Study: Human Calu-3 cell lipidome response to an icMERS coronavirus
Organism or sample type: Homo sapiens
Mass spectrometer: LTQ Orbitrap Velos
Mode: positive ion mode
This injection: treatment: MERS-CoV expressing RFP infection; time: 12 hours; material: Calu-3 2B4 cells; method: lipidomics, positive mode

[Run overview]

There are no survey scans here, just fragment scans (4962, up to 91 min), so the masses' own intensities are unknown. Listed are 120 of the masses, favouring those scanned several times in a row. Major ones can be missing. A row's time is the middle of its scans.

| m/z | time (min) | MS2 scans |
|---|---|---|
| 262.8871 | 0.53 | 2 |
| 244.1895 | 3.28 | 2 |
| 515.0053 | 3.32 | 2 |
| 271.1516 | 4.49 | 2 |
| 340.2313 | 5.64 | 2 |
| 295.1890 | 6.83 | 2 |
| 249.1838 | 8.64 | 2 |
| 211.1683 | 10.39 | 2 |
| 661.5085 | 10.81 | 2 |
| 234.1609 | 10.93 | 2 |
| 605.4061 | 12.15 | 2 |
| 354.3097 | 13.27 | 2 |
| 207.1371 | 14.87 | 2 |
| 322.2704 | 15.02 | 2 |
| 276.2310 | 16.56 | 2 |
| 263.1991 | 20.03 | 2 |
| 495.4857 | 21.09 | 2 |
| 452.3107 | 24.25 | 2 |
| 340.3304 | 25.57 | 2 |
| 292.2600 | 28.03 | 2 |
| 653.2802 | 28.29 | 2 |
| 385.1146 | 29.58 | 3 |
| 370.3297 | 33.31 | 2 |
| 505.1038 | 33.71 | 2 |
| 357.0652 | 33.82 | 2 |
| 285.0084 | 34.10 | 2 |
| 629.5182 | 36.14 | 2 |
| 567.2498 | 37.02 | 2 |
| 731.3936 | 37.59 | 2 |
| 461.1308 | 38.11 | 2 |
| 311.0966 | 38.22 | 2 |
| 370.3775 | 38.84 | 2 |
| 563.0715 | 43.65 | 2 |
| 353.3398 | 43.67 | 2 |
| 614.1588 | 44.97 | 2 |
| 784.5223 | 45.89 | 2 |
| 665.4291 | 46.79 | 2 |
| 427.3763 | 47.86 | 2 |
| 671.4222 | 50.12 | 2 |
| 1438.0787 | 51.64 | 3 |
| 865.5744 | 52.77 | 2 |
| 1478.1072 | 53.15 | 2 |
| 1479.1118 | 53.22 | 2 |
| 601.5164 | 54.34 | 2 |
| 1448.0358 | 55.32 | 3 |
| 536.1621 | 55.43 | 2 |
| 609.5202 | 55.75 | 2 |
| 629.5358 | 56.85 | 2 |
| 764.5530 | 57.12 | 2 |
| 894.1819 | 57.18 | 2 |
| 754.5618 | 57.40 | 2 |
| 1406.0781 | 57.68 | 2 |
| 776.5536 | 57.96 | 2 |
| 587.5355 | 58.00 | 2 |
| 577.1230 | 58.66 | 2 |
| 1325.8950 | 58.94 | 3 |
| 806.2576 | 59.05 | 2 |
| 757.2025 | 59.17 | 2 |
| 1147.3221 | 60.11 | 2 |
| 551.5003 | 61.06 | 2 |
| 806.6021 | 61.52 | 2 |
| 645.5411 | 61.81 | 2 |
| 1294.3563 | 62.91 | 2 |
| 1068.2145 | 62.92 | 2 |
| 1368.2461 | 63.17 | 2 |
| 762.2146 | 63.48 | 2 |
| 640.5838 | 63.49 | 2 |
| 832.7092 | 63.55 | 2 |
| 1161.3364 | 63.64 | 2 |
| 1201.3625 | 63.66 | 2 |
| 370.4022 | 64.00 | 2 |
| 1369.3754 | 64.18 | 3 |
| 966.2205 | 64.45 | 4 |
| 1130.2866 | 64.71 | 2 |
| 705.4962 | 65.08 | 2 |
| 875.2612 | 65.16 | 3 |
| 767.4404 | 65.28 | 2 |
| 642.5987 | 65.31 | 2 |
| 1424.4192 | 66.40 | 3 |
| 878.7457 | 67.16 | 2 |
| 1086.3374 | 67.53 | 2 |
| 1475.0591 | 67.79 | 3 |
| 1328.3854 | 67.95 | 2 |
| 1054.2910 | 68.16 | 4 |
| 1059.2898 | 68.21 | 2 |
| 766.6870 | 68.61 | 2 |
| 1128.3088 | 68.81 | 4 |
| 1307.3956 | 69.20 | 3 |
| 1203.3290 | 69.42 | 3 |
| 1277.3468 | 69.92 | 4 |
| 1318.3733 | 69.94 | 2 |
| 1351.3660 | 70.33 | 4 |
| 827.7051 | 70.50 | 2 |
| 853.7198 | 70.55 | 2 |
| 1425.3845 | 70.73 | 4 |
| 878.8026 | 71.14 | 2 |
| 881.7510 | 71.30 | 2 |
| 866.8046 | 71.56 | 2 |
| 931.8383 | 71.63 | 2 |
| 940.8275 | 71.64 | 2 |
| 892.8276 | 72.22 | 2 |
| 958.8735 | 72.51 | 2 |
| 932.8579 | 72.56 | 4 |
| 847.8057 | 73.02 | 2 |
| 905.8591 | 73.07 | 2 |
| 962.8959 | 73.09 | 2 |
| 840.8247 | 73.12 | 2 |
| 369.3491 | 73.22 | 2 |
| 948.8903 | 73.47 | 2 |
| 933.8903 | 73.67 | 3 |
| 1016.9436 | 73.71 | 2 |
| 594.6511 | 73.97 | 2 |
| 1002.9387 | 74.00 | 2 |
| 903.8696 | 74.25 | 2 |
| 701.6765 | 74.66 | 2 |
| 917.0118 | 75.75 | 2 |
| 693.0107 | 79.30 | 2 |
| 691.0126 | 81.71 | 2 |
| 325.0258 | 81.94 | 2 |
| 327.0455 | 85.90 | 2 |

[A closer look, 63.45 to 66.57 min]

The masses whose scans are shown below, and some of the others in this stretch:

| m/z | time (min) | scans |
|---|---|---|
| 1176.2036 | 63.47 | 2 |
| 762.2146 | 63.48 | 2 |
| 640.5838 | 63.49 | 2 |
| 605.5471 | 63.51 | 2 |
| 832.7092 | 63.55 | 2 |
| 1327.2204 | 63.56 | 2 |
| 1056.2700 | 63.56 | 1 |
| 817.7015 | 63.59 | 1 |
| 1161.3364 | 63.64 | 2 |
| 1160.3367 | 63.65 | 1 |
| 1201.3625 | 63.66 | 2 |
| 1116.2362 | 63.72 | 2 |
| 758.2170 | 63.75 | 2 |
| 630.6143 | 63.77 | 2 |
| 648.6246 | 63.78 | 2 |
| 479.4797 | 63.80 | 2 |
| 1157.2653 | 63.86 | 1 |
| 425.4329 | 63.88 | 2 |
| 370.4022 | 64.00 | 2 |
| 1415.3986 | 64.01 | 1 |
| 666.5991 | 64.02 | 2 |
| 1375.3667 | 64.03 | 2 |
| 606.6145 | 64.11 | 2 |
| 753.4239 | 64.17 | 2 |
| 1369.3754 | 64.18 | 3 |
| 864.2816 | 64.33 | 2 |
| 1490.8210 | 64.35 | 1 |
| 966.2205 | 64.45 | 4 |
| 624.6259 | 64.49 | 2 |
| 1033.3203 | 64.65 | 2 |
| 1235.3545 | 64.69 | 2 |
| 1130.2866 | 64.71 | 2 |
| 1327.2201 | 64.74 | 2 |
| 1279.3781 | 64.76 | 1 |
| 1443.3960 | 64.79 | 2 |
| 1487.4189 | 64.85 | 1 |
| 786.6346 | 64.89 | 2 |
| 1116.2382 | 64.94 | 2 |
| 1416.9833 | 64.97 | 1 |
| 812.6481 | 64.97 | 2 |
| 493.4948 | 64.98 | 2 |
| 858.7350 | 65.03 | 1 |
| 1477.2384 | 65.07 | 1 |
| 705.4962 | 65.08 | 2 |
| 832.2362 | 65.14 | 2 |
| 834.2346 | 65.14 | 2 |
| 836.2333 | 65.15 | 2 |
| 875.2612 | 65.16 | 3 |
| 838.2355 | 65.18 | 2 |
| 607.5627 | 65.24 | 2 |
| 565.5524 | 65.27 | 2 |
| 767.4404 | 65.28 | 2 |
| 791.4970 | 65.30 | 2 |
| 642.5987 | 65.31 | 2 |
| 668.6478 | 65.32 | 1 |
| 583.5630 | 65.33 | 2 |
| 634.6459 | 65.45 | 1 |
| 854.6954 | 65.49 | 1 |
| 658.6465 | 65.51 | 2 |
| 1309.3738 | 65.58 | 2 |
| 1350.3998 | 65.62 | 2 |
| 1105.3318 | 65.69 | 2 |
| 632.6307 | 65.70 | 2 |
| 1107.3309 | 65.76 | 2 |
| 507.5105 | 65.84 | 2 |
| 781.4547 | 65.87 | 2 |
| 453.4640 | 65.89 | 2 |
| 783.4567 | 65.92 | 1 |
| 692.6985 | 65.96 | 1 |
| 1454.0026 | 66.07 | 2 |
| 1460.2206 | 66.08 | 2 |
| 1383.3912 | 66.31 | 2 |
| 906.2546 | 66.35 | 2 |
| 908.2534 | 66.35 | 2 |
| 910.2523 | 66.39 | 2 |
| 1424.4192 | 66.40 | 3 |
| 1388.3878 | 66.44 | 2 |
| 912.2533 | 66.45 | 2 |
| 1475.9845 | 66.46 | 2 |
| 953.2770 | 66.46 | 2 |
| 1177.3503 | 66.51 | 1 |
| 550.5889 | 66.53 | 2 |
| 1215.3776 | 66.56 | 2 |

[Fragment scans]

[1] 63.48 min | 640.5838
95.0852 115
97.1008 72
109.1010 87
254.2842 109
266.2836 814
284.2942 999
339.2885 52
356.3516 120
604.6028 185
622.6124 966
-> Composition C39H78NO5+; not identified further. Estimated probability 0.98. Likely class: Glycerolipids.
Assigned peaks:
m/z 95.0852 C7H11+
m/z 97.1008 C7H13+
m/z 109.1010 C8H13+
m/z 254.2842 C17H36N+
m/z 266.2836 C18H36N+
m/z 284.2942 C18H38NO+
m/z 339.2885 C21H39O3+
m/z 356.3516 C22H46NO2+

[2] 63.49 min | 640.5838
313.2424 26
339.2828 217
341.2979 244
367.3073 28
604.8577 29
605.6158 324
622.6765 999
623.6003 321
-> Composition C39H78NO5+; not identified further. Some main peaks are unassigned, so the spectrum may be mixed.

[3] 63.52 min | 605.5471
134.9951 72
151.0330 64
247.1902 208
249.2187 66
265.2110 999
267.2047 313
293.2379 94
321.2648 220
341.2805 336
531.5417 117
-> Ion formula probably C39H73O4+. This scan alone may not settle the call.

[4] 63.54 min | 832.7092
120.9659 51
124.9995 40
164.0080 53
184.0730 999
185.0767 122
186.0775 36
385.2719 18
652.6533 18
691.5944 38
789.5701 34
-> [M+H]+ of PC O-40:0, C48H98NO7P (rule-based lipid annotation).
Assigned peaks:
m/z 124.9995 C2H6O4P+
m/z 184.0730 C5H15NO4P+

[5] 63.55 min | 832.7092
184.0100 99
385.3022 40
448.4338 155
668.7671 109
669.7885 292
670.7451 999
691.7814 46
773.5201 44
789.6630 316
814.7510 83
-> Ion formula probably C48H96NO9+. What was isolated is the M+2 isotope of that ion.

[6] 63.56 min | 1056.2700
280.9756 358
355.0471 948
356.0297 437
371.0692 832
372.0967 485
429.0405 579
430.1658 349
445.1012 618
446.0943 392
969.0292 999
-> Reads as siloxane background ion. This scan alone may not settle the call. Estimated probability 0.93.

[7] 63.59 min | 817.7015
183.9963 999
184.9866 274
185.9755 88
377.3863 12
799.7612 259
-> Ion formula probably C47H96N2O6P+. What was isolated is the M+2 isotope of that ion.

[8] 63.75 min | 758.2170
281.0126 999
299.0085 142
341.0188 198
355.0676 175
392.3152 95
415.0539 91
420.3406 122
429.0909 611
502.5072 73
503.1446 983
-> Reads as siloxane background ion. This scan alone may not settle the call. Estimated probability 0.93.

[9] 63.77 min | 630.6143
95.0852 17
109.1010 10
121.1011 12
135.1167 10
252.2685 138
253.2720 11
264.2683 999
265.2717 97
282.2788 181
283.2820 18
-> Composition C42H80NO2+; not identified further. Estimated probability 1.00. Likely class: Sphingolipids.
Assigned peaks:
m/z 252.2685 C17H34N+
m/z 264.2683 C18H34N+
m/z 282.2788 C18H36NO+

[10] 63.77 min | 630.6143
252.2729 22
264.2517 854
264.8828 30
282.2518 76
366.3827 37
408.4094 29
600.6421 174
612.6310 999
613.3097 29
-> Ion formula probably C42H80NO2+. This scan alone may not settle the call. Some main peaks are unassigned, so the spectrum may be mixed.

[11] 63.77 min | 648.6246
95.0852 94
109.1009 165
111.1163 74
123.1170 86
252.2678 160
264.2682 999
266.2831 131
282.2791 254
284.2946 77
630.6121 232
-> Lipid: Cer 18:1;O2/24:1 (C42H81NO3, [M+H]+).
Assigned peaks:
m/z 95.0852 C7H11+
m/z 109.1009 C8H13+
m/z 111.1163 C8H15+
m/z 123.1170 C9H15+
m/z 252.2678 C17H34N+
m/z 264.2682 C18H34N+
m/z 266.2831 C18H36N+
m/z 282.2791 C18H36NO+
m/z 284.2946 C18H38NO+

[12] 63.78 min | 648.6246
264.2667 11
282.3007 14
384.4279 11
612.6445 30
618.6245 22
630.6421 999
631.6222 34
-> Composition C42H82NO3+; not identified further. This scan alone may not settle the call. Some main peaks are unassigned, so the spectrum may be mixed.

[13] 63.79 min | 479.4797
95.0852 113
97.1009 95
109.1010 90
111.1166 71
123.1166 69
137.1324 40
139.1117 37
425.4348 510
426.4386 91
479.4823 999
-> Ion formula probably C32H63O2+. Estimated probability 0.79.
Assigned peaks:
m/z 95.0852 C7H11+
m/z 97.1009 C7H13+
m/z 109.1010 C8H13+
m/z 111.1166 C8H15+
m/z 123.1166 C9H15+
m/z 137.1324 C10H17+
m/z 139.1117 C9H15O+
m/z 425.4348 C28H57O2+ (loss of C4H6)
m/z 479.4823 C32H63O2+ precursor
Ranked candidates for C32H62O2 [M+H]+:
[(Z)-pentadec-5-enyl] heptadecanoate, CCCCCCCCCC=CCCCCOC(=O)CCCCCCCCCCCCCCCC (4%)
Oleyl myristate, CCCCCCCCC=CCCCCCCCCOC(=O)CCCCCCCCCCCCC (3%)
something else (93%)

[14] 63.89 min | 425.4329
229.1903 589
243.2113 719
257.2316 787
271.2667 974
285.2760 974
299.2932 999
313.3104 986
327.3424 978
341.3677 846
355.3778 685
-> Ion C28H57O2+, likely [M+H]+ of C28H56O2; structure open. Some main peaks are unassigned, so the spectrum may be mixed.

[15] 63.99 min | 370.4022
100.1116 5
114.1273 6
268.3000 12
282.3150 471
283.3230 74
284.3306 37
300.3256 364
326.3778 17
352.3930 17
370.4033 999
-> Composition C24H52NO+; not identified further. Estimated probability 0.99. Likely class: Organonitrogen compounds.
Assigned peaks:
m/z 282.3150 C19H40N+ (loss of C5H12O)
m/z 284.3306 C19H42N+ (loss of C5H10O)
m/z 300.3256 C19H42NO+ (loss of C5H10)
m/z 370.4033 C24H52NO+ precursor

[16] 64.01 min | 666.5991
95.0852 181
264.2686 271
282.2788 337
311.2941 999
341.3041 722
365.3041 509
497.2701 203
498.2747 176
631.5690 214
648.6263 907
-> Composition C41H80NO5+; not identified further. Estimated probability 1.00. Likely class: Glycerolipids.
Assigned peaks:
m/z 95.0852 C7H11+
m/z 264.2686 C18H34N+
m/z 282.2788 C18H36NO+
m/z 311.2941 C20H39O2+
m/z 341.3041 C21H41O3+
m/z 365.3041 C23H41O3+

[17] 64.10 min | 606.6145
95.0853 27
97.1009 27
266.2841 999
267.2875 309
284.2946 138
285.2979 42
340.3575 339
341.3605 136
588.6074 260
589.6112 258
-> Ion C40H80NO2+, likely [M+H]+ of C40H79NO2; structure open. Estimated probability 0.89.
Assigned peaks:
m/z 266.2841 C18H36N+
m/z 284.2946 C18H38NO+
m/z 340.3575 C22H46NO+
m/z 588.6074 C40H78NO+ (loss of H2O)

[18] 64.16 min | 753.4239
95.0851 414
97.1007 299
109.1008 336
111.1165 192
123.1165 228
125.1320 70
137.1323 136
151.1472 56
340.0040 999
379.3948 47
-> Low-mass fragments fit 137.1323 C10H17+, 125.1320 C9H17+, 123.1165 C9H15+, 111.1165 C8H15+, 109.1008 C8H13+, 97.1007 C7H13+, 95.0851 C7H11+.

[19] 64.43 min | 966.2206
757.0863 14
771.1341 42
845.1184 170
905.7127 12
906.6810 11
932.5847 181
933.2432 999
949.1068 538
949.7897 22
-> Reads as siloxane background ion. This scan alone may not settle the call. Estimated probability 0.93.

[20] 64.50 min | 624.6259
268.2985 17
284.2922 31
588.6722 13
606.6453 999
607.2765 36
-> Ion formula probably C40H82NO3+. Some main peaks are unassigned, so the spectrum may be mixed.

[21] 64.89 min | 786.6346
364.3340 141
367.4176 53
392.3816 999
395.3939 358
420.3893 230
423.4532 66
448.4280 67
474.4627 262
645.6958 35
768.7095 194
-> Composition C45H89NO7P+; not identified further. This scan alone may not settle the call. Some main peaks are unassigned, so the spectrum may be mixed.

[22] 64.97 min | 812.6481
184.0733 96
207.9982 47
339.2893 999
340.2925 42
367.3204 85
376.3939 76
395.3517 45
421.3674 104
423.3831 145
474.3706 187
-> Ion C47H91NO7P+, likely [M+H]+ of C47H90NO7P; structure open. Estimated probability 0.99.
Assigned peaks:
m/z 184.0733 C5H15NO4P+
m/z 339.2893 C21H39O3+
m/z 367.3204 C23H43O3+
m/z 376.3939 C26H50N+
m/z 395.3517 C25H47O3+
m/z 421.3674 C27H49O3+
m/z 423.3831 C27H51O3+
m/z 474.3706 C26H53NO4P+

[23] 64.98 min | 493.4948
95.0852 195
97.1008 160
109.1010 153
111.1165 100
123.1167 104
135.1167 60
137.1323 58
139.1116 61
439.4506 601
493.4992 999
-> Ion formula probably C33H65O2+. This scan alone may not settle the call. Estimated probability 0.74.
Assigned peaks:
m/z 95.0852 C7H11+
m/z 97.1008 C7H13+
m/z 109.1010 C8H13+
m/z 111.1165 C8H15+
m/z 123.1167 C9H15+
m/z 135.1167 C10H15+
m/z 137.1323 C10H17+
m/z 139.1116 C9H15O+
m/z 439.4506 C29H59O2+ (loss of C4H6)
m/z 493.4992 C33H65O2+ precursor

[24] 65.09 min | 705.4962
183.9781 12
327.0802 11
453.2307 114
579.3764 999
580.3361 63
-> Ion formula probably C45H70O4P+. This scan alone may not settle the call. Some main peaks are unassigned, so the spectrum may be mixed.

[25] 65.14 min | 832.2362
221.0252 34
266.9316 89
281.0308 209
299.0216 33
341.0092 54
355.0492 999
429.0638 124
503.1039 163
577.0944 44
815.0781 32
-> Reads as siloxane background ion. This scan alone may not settle the call. Estimated probability 0.93.

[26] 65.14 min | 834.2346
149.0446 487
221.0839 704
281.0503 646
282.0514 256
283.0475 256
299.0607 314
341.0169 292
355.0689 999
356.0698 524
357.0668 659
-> Low-mass fragments fit 149.0446 C5H9O5+.

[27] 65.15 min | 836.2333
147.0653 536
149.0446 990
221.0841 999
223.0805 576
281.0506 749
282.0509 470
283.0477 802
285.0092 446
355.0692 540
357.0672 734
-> Low-mass fragments fit 149.0446 C5H9O5+, 147.0653 C6H11O4+.

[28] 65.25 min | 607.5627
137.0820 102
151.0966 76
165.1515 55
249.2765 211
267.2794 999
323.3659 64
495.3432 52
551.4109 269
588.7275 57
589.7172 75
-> Ion formula probably C39H75O4+. This scan alone may not settle the call.

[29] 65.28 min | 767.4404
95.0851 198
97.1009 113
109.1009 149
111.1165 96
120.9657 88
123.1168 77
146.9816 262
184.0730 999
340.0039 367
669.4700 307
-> Low-mass fragments fit 123.1168 C9H15+, 111.1165 C8H15+, 109.1009 C8H13+, 97.1009 C7H13+, 95.0851 C7H11+.

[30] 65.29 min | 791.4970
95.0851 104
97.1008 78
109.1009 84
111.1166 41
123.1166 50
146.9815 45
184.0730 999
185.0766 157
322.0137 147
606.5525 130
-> Low-mass fragments fit 123.1166 C9H15+, 109.1009 C8H13+, 97.1008 C7H13+, 95.0851 C7H11+.

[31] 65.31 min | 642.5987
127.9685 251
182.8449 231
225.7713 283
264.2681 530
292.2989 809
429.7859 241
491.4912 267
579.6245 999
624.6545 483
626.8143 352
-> Ion formula probably C39H80NO5+. This scan alone may not settle the call.

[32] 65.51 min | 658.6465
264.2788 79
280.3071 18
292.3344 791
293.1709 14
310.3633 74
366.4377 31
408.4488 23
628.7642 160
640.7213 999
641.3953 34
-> Ion formula probably C44H84NO2+. Some main peaks are unassigned, so the spectrum may be mixed.

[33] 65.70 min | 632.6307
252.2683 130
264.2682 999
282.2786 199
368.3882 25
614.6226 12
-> Fragments are those of a ceramide. Mass fits Cer 18:1;O2/24:0, C42H83NO3, as [M+H-H2O]+.
Assigned peaks:
m/z 252.2683 C17H34N+
m/z 264.2682 C18H34N+
m/z 282.2786 C18H36NO+

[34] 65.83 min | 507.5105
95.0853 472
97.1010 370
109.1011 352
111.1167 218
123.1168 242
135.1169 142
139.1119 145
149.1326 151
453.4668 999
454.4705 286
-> Ion formula probably C34H67O2+. Estimated probability 0.52.
Assigned peaks:
m/z 95.0853 C7H11+
m/z 97.1010 C7H13+
m/z 109.1011 C8H13+
m/z 111.1167 C8H15+
m/z 123.1168 C9H15+
m/z 135.1169 C10H15+
m/z 139.1119 C9H15O+
m/z 149.1326 C11H17+
m/z 453.4668 C30H61O2+ (loss of C4H6)

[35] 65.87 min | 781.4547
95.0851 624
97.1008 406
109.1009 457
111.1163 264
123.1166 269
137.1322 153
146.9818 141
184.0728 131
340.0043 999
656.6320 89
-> Low-mass fragments fit 137.1322 C10H17+, 123.1166 C9H15+, 111.1163 C8H15+, 109.1009 C8H13+, 97.1008 C7H13+, 95.0851 C7H11+.

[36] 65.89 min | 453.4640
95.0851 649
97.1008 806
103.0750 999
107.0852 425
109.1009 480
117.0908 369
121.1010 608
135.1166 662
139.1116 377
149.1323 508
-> Ion formula probably C30H61O2+. Estimated probability 0.81. Likely class: Fatty Acyls.
Assigned peaks:
m/z 95.0851 C7H11+
m/z 97.1008 C7H13+
m/z 103.0750 C5H11O2+
m/z 107.0852 C8H11+
m/z 109.1009 C8H13+
m/z 117.0908 C6H13O2+
m/z 121.1010 C9H13+
m/z 135.1166 C10H15+
m/z 139.1116 C9H15O+
m/z 149.1323 C11H17+

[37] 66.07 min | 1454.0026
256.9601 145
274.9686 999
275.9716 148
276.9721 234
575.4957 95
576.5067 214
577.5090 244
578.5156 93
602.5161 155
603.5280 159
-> Ion formula probably C81H147O17P2+. This ion alone may not settle the call.

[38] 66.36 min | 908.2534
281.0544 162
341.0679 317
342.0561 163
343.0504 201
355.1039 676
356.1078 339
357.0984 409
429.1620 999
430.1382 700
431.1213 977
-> Reads as siloxane background ion. This scan alone may not settle the call. Estimated probability 0.93.

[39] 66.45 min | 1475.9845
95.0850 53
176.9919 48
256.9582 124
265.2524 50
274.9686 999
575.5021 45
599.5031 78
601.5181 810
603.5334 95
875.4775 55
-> Ion formula probably C81H146NaO17P2+. Estimated probability 0.71. Likely class: Glycerophospholipids.
Assigned peaks:
m/z 95.0850 C7H11+
m/z 176.9919 C3H7NaO5P+
m/z 256.9582 C3H8NaO8P2+
m/z 265.2524 C18H33O+
m/z 274.9686 C3H10NaO9P2+

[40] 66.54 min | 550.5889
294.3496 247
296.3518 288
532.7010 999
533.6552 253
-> Composition C37H76NO+; not identified further. This scan alone may not settle the call.

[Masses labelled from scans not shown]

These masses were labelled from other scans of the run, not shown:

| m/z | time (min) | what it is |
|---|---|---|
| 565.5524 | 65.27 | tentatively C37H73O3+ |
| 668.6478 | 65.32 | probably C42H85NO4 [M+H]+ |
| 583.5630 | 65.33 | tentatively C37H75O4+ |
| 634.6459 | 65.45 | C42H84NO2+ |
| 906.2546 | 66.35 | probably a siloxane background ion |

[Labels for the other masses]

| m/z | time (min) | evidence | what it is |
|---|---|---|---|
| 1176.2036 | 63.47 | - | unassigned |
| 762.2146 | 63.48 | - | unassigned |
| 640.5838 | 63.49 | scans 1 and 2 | C39H78NO5+ |
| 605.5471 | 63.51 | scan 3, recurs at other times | tentatively C39H73O4+ (perhaps background, or a peak's tail) |
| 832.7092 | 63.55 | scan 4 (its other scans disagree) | PC O-40:0, C48H98NO7P [M+H]+ |
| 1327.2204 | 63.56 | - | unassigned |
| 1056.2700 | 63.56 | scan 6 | probably a siloxane background ion |
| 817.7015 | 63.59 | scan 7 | perhaps an isotope peak of C47H96N2O6P+ |
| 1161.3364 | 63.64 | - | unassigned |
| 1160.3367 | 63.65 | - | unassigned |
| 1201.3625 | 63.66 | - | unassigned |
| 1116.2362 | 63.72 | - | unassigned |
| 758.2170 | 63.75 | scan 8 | probably a siloxane background ion |
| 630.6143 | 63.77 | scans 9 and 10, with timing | probably [M+H-H2O]+ of the molecule that gives 648.6246 (Cer 18:1;O2/24:1) |
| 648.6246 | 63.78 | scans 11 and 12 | Cer 18:1;O2/24:1, C42H81NO3 [M+H]+ |
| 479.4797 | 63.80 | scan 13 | tentatively C32H63O2+ |
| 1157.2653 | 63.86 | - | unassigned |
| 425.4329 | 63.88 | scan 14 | probably C28H56O2 [M+H]+ (the spectrum may be mixed) |
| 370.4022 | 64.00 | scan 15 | C24H52NO+ |
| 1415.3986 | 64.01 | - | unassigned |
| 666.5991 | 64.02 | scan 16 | C41H80NO5+ |
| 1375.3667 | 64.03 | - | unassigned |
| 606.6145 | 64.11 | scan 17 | probably C40H79NO2 [M+H]+ |
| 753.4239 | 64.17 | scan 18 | unassigned |
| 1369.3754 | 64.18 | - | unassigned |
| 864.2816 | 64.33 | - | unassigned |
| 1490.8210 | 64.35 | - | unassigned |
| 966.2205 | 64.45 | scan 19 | probably a siloxane background ion |
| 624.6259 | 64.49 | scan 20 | tentatively C40H82NO3+ (the spectrum may be mixed) |
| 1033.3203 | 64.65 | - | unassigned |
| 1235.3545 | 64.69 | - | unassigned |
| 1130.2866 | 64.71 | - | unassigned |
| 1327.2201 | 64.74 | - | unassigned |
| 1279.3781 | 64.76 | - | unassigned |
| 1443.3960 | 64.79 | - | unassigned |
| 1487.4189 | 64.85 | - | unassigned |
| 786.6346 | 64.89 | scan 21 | probably C45H89NO7P+ (the spectrum may be mixed) |
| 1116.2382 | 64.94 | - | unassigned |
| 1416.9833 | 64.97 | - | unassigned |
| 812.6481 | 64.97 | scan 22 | probably C47H90NO7P [M+H]+ |
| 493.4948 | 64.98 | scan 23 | tentatively C33H65O2+ |
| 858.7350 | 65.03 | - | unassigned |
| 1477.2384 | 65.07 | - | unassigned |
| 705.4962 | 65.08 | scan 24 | tentatively C45H70O4P+ (the spectrum may be mixed) |
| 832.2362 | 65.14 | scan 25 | probably a siloxane background ion |
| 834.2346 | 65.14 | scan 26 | unassigned |
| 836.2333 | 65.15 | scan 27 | unassigned |
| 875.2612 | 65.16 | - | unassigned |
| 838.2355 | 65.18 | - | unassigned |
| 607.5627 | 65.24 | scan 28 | tentatively C39H75O4+ |
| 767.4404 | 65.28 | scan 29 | unassigned |
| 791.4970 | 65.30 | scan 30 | unassigned |
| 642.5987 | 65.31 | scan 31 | tentatively C39H80NO5+ |
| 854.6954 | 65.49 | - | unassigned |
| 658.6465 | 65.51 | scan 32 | tentatively C44H84NO2+ (the spectrum may be mixed) |
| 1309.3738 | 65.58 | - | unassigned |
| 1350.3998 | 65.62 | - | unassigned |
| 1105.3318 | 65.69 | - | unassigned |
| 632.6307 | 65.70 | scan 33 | Cer 18:1;O2/24:0, C42H83NO3 [M+H-H2O]+ |
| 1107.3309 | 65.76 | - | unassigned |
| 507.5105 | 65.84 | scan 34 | tentatively C34H67O2+ |
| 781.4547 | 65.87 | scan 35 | unassigned |
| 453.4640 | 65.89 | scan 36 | tentatively C30H61O2+ |
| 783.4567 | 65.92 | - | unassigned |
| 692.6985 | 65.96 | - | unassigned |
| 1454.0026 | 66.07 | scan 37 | tentatively C81H147O17P2+ |
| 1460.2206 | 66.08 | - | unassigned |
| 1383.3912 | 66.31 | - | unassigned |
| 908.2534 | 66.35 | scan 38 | probably a siloxane background ion |
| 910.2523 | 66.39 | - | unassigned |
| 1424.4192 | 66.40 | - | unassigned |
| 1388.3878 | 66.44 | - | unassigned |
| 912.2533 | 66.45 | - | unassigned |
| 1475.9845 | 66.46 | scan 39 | tentatively C81H146NaO17P2+ |
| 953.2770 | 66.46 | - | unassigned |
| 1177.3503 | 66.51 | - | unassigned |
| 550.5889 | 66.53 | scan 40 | probably C37H76NO+ |
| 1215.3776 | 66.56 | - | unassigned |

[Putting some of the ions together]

- At 63.78 min, 2 masses probably come from one molecule, Cer 18:1;O2/24:1 (C42H81NO3): 648.6246 [M+H]+ and 630.6143 [M+H-H2O]+.